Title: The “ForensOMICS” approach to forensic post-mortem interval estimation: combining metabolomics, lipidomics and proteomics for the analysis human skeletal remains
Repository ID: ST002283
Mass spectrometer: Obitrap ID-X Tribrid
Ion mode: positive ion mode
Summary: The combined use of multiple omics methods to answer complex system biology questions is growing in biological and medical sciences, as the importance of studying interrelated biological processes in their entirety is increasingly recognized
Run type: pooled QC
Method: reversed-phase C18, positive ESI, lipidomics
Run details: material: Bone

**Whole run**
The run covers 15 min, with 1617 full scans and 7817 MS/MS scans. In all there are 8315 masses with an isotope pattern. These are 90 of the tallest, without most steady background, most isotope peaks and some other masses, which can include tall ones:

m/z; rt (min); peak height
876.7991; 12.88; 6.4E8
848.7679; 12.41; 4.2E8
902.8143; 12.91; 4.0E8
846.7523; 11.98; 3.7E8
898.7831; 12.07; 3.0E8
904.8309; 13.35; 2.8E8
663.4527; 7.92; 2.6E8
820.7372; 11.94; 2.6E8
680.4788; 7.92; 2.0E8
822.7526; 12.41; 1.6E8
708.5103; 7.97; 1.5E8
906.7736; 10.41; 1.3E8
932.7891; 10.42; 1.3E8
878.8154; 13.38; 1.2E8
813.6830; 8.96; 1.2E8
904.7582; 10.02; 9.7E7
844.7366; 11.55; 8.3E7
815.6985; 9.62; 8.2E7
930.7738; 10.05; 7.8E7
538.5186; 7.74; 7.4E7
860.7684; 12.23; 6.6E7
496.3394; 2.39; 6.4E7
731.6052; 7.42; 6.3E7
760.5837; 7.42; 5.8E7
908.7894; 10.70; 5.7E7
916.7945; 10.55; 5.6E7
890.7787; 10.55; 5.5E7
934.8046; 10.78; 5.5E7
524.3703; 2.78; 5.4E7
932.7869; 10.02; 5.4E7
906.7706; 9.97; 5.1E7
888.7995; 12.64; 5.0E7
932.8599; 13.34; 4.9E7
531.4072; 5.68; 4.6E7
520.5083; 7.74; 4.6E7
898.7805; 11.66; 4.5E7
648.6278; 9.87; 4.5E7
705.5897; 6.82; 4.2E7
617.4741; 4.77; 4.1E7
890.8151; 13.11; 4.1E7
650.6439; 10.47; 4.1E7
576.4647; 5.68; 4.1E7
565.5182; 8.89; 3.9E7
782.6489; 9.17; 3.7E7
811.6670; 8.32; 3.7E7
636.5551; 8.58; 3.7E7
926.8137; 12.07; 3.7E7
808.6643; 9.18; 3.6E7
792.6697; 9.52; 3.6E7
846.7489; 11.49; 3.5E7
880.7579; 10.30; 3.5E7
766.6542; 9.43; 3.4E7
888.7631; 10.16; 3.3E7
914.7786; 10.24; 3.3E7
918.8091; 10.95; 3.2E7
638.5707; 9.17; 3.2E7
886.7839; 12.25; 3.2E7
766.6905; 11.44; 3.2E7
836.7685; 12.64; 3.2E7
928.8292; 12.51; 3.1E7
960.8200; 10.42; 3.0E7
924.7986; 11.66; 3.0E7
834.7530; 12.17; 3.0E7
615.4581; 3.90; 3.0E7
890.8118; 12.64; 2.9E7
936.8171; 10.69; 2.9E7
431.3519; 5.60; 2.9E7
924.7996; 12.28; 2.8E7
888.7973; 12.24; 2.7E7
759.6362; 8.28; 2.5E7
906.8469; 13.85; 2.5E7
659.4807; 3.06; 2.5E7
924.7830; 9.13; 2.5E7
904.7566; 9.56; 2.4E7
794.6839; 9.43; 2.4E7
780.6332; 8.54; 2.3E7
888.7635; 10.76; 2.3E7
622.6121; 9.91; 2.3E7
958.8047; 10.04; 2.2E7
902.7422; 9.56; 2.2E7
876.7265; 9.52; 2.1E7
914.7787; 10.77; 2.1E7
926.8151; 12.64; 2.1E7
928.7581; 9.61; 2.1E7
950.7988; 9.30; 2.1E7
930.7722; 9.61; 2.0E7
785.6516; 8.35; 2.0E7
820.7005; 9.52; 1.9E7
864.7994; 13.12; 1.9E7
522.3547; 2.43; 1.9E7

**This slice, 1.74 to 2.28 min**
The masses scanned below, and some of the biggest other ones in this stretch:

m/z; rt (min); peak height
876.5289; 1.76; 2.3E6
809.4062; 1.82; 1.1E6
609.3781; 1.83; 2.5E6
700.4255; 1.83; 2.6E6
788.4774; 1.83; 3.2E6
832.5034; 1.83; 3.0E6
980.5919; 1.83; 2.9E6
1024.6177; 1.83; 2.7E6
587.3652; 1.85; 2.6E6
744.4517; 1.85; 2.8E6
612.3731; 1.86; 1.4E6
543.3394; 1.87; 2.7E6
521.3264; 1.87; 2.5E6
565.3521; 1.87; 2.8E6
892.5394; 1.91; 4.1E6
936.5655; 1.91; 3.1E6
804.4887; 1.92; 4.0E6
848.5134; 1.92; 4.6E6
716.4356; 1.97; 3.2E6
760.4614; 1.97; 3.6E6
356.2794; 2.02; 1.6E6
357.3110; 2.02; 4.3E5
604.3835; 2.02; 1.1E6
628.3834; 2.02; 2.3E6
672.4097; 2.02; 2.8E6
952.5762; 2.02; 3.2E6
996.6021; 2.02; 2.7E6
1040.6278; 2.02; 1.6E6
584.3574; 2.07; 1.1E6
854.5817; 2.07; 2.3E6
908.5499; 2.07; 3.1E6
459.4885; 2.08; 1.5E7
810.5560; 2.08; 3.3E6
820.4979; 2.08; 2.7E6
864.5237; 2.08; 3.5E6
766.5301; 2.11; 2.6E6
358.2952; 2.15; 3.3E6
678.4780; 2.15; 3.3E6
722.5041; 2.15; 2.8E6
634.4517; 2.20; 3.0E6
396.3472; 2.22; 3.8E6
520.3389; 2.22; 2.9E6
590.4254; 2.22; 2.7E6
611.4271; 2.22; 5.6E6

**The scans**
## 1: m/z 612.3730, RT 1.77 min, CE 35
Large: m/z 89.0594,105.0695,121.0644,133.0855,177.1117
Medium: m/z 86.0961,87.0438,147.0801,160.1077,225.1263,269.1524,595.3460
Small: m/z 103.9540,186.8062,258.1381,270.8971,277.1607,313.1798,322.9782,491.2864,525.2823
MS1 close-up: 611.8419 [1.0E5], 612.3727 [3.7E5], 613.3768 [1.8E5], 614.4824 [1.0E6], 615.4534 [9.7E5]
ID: Neutral losses: NH3 to 595.3460. Peaks explained: 269.1524 C18H21O2+, 177.1117 C8H17O4+, 133.0855 C6H13O3+, 121.0644 C8H9O+, 105.0695 C8H9+, 89.0594 C4H9O2+. Ion C32H54NO10+, likely [M+NH4]+ of C32H50O10; structure open.
Chance of each structure for C32H50O10 [M+NH4]+: CC(c1ccccc1)c1ccc(OCCOCCOCCOCCOCCOCCOCCOCCOCCO)cc1 (in silico): 0.09; OCCOCCOCCOCCOCCOCCOCCOCCOCCOc1ccccc1CCc1ccccc1 (in silico): 0.03; none of these: 0.88

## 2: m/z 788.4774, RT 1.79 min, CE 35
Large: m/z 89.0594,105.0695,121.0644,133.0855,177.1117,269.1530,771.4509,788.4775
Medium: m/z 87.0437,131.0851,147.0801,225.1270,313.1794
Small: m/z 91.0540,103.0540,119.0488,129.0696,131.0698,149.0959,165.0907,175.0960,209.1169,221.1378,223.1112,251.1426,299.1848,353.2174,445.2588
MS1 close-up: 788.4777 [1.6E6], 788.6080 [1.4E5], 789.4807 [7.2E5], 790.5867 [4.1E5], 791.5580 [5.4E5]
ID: Neutral losses: NH3 to 771.4509. Fragments: 133.0855 C6H13O3+, 121.0644 C8H9O+, 105.0695 C8H9+, 89.0594 C4H9O2+. Ion C40H70NO14+, likely [M+NH4]+ of C40H66O14; structure open.

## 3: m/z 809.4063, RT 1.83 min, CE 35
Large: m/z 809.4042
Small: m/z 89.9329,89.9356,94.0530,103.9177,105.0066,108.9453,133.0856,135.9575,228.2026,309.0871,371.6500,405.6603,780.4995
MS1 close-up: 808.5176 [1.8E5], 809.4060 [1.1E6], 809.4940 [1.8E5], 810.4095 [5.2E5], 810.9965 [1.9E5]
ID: Comes out with scan 2, and the two masses fit one molecule, C40H66O14, as [M+NH4]+ there and [M+K]+ here. The ion is then C40H66KO14+.

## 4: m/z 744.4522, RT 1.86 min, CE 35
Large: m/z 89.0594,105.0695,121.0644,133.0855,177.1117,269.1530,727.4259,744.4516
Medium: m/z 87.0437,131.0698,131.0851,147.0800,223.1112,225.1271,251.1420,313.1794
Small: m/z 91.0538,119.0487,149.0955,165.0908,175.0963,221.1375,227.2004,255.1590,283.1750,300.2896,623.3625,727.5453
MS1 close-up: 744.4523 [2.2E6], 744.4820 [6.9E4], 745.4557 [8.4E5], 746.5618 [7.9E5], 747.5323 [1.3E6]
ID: Neutral losses: NH3 to 727.4259. Peaks explained: 133.0855 C6H13O3+, 121.0644 C8H9O+, 105.0695 C8H9+, 89.0594 C4H9O2+. Ion C38H66NO13+, likely [M+NH4]+ of C38H62O13; structure open.

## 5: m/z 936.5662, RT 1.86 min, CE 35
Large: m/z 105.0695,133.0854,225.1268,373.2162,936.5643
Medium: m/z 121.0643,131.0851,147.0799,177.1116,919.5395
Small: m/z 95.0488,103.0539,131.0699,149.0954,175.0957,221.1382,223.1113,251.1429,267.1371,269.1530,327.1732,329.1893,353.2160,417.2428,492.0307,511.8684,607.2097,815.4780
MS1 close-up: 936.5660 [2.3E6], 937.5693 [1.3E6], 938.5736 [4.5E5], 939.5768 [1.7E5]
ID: Neutral losses: NH3 to 919.5395. By mass alone: 133.0854 C6H13O3+, 131.0851 C10H11+, 121.0643 C8H9O+, 105.0695 C8H9+. Commonly read as 133.0854 (polyethylene glycol unit), though other structures fit.

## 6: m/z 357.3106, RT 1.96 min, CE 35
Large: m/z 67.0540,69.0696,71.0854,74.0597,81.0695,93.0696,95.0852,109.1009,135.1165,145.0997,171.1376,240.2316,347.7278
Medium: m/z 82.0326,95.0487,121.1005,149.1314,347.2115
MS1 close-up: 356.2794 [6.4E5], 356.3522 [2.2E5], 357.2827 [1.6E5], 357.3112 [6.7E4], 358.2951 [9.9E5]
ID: Composition C20H41N2O3+; not identified further.

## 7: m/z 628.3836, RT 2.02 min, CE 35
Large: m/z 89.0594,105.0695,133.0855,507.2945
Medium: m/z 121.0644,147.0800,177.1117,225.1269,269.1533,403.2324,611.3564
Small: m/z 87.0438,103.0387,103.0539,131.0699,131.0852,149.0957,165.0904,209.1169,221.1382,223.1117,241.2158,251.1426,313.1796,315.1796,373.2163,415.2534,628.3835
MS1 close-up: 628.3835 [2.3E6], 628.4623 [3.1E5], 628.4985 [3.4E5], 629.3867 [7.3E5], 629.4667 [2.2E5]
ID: Fragments: 507.2945 C28H43O8+, 403.2324 C20H35O8+, 225.1269 C16H17O+, 147.0800 C10H11O+, 121.0644 C8H9O+, 105.0695 C8H9+. Ion formula probably C36H54NO8+.

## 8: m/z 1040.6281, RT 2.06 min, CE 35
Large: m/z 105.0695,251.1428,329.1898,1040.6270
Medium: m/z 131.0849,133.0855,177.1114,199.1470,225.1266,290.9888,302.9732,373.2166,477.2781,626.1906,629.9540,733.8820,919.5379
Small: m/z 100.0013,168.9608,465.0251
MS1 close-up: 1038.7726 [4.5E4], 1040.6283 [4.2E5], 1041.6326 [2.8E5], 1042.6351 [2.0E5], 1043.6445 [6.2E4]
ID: By mass alone: 133.0855 C6H13O3+, 131.0849 C10H11+, 105.0695 C8H9+. Commonly read as 133.0855 (polyethylene glycol unit), though other structures fit.

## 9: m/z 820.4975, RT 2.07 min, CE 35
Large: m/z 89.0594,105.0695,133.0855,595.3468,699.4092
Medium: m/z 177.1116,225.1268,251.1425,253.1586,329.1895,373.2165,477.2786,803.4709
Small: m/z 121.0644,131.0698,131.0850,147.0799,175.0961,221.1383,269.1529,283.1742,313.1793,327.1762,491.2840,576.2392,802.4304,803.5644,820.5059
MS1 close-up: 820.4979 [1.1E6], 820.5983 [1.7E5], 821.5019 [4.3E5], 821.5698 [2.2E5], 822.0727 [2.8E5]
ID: Neutral losses: NH3 to 803.4709. By mass alone: 133.0855 C6H13O3+, 131.0850 C10H11+, 121.0644 C8H9O+, 105.0695 C8H9+, 89.0594 C4H9O2+. Commonly read as 133.0855 (polyethylene glycol unit), 89.0594 (polyethylene glycol unit), though other structures fit.

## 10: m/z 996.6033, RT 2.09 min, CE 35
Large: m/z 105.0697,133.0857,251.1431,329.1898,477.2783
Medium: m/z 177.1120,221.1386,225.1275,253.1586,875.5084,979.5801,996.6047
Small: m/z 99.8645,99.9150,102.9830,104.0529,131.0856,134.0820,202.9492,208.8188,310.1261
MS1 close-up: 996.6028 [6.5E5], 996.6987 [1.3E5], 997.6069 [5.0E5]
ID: By mass alone: 133.0857 C6H13O3+, 131.0856 C10H11+, 105.0697 C8H9+. Commonly read as 133.0857 (polyethylene glycol unit), though other structures fit.

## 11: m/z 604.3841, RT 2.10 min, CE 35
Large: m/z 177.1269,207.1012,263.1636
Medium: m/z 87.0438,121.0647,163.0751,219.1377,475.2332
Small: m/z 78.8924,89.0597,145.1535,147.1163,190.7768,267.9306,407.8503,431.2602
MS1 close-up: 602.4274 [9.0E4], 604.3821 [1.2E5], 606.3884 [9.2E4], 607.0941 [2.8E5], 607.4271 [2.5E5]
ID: Fragment formulas: 263.1636 C16H23O3+, 207.1012 C12H15O3+, 177.1269 C12H17O+. Likely Cc1cc(CCC(=O)OCCOCCOCCOC(=O)CCc2cc(C)c(O)c(C(C)(C)C)c2)cc(C(C)(C)C)c1O (C34H50O8, [M+NH4]+). Likely class: Benzene and substituted derivatives.
Chance of each structure for C34H50O8 [M+NH4]+: Cc1cc(CCC(=O)OCCOCCOCCOC(=O)CCc2cc(C)c(O)c(C(C)(C)C)c2)cc(C(C)(C)C)c1O: 0.83; none of these: 0.17

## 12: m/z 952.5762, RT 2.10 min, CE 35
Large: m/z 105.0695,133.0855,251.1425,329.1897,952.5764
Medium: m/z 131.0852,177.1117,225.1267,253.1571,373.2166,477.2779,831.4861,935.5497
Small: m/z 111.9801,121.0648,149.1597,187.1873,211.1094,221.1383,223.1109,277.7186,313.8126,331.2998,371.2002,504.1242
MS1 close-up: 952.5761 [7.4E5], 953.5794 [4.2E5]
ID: Neutral losses: NH3 to 935.5497. By mass alone: 133.0855 C6H13O3+, 131.0852 C10H11+, 121.0648 C8H9O+, 105.0695 C8H9+. Commonly read as 133.0855 (polyethylene glycol unit), though other structures fit.

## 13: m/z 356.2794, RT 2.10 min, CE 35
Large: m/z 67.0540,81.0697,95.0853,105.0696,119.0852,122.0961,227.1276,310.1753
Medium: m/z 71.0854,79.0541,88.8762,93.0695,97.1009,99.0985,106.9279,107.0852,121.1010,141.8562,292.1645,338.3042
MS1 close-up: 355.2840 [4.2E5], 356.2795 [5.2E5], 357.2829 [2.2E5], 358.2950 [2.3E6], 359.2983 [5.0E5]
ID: Assigned product ions: 227.1276 C12H19O4+, 119.0852 C9H11+, 105.0696 C8H9+, 95.0853 C7H11+, 81.0697 C6H9+, 67.0540 C5H7+. Ion formula probably C20H38NO4+.

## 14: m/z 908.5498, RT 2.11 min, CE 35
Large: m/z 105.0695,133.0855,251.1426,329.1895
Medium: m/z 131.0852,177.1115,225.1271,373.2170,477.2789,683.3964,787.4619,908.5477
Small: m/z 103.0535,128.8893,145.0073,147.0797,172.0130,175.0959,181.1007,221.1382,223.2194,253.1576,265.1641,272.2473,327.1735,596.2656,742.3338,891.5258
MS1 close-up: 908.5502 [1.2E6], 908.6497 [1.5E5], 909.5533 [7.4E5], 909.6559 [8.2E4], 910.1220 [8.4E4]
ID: By mass alone: 133.0855 C6H13O3+, 131.0852 C10H11+, 105.0695 C8H9+. Commonly read as 133.0855 (polyethylene glycol unit), though other structures fit.

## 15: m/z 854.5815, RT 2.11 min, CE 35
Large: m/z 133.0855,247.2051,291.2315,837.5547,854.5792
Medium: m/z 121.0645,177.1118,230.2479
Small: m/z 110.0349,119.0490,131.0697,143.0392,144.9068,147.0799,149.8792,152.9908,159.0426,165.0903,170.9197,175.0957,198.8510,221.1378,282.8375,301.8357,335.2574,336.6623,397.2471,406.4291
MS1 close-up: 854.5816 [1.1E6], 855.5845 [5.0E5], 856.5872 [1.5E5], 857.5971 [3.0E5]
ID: Neutral losses: NH3 to 837.5547. Assigned product ions: 291.2315 C19H31O2+, 133.0855 C6H13O3+. Tentatively CCCCCCCCCc1ccc(OCCOCCOCCOCCOCCOCCOCCOCCOCCOCCOCCOCCOCCOCCO)cc1 (C43H80O15, [M+NH4]+). Likely class: Phenol ethers.
Chance of each structure for C43H80O15 [M+NH4]+: CCCCCCCCCc1ccc(OCCOCCOCCOCCOCCOCCOCCOCCOCCOCCOCCOCCOCCOCCO)cc1: 0.60; CCC(C)CCC(CC)c1ccc(OCCOCCOCCOCCOCCOCCOCCOCCOCCOCCOCCOCCOCCOCCO)cc1: 0.03; none of these: 0.37

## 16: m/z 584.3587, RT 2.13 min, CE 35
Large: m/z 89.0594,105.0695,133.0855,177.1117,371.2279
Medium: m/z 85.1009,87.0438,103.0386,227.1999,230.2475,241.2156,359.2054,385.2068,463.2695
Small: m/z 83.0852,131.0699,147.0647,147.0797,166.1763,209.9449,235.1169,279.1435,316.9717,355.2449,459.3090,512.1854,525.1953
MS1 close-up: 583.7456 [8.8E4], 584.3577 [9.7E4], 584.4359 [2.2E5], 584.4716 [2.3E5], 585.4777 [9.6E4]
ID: By mass alone: 133.0855 C6H13O3+, 105.0695 C8H9+, 103.0386 C4H7O3+, 89.0594 C4H9O2+, 87.0438 C4H7O2+. Commonly read as 133.0855 (polyethylene glycol unit), 89.0594 (polyethylene glycol unit), though other structures fit. Candidate ion formulas, none certain: C34H50NO7+, score 0.22. The spectrum may be mixed.

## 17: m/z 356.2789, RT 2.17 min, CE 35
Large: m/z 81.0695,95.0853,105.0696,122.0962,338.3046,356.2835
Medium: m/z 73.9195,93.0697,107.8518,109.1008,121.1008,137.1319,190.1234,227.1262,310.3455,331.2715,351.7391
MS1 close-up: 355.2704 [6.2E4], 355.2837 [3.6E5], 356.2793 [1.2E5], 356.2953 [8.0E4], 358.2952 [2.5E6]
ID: Fragment formulas: 122.0962 C8H12N+, 105.0696 C8H9+, 95.0853 C7H11+, 81.0695 C6H9+. Ion formula probably C20H38NO4+.

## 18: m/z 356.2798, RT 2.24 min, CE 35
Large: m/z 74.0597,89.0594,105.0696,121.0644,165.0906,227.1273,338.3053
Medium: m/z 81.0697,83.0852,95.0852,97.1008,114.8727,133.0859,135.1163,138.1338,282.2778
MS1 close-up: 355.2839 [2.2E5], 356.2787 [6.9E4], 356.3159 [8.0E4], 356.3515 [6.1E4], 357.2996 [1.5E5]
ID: Assigned ions: 227.1273 C12H19O4+, 121.0644 C8H9O+. Ion formula probably C20H38NO4+. The spectrum may be mixed.

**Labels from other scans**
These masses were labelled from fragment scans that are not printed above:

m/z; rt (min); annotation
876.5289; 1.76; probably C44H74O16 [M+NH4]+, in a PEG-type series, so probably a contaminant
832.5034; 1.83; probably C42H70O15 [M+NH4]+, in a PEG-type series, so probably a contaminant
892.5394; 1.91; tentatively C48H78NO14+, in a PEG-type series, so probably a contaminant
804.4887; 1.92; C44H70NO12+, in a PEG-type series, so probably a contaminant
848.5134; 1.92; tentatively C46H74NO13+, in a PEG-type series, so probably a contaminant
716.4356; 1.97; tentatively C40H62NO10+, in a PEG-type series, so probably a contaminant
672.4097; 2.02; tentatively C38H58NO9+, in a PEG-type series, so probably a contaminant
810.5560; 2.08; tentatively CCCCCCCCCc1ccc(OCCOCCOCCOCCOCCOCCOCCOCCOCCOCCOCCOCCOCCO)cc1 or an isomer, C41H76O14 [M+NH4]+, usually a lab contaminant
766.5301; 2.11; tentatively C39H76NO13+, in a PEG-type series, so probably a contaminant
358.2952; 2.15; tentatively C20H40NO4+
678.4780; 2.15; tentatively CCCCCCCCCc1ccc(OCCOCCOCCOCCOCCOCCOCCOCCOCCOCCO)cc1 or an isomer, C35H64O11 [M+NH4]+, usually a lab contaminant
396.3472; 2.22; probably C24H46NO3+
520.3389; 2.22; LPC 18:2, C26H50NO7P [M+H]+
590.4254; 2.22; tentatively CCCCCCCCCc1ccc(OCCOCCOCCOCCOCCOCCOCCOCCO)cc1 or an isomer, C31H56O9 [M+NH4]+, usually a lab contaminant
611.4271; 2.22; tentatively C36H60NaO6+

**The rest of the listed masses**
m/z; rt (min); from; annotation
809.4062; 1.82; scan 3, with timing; probably [M+K]+ of the molecule that gives 788.4774 (C40H66O14), in a PEG-type series, so probably a contaminant
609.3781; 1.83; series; probably a PEG-type polymer or detergent, one of a series with steps of C2H4O
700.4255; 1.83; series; probably a PEG-type polymer or detergent, one of a series with steps of C2H4O
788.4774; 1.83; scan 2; probably C40H66O14 [M+NH4]+, in a PEG-type series, so probably a contaminant
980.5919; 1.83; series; probably a PEG-type polymer or detergent, one of a series with steps of C2H4O
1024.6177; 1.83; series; probably a PEG-type polymer or detergent, one of a series with steps of C2H4O
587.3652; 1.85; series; probably a PEG-type polymer or detergent, one of a series with steps of C2H4O
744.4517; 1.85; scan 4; probably C38H62O13 [M+NH4]+, in a PEG-type series, so probably a contaminant
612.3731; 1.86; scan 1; probably C32H50O10 [M+NH4]+, in a PEG-type series, so probably a contaminant
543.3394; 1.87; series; probably a PEG-type polymer or detergent, one of a series with steps of C2H4O
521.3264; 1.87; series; probably a PEG-type polymer or detergent, one of a series with steps of C2H4O
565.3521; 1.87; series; probably a PEG-type polymer or detergent, one of a series with steps of C2H4O
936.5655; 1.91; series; probably a PEG-type polymer or detergent, one of a series with steps of C2H4O
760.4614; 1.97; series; probably a PEG-type polymer or detergent, one of a series with steps of C2H4O
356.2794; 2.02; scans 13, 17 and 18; tentatively C20H38NO4+
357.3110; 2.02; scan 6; C20H41N2O3+
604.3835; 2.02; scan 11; likely Cc1cc(CCC(=O)OCCOCCOCCOC(=O)CCc2cc(C)c(O)c(C(C)(C)C)c2)cc(C(C)(C)C)c1O, C34H50O8 [M+NH4]+, usually a lab contaminant
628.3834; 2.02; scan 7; tentatively C36H54NO8+, in a PEG-type series, so probably a contaminant
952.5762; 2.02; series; probably a PEG-type polymer or detergent, one of a series with steps of C2H4O
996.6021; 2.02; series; probably a PEG-type polymer or detergent, one of a series with steps of C2H4O
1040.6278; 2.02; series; probably a PEG-type polymer or detergent, one of a series with steps of C2H4O
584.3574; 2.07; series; probably a PEG-type polymer or detergent, one of a series with steps of C2H4O
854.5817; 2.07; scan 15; tentatively CCCCCCCCCc1ccc(OCCOCCOCCOCCOCCOCCOCCOCCOCCOCCOCCOCCOCCOCCO)cc1, C43H80O15 [M+NH4]+, usually a lab contaminant
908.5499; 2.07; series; probably a PEG-type polymer or detergent, one of a series with steps of C2H4O
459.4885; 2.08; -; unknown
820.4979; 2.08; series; probably a PEG-type polymer or detergent, one of a series with steps of C2H4O
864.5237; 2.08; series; probably a PEG-type polymer or detergent, one of a series with steps of C2H4O
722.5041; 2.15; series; probably a PEG-type polymer or detergent, one of a series with steps of C2H4O
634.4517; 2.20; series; probably a PEG-type polymer or detergent, one of a series with steps of C2H4O

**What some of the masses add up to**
- At 1.83 min, 2 masses probably come from one molecule, C40H66O14, in a PEG-type series, so probably a contaminant: 788.4774 [M+NH4]+ and 809.4062 [M+K]+.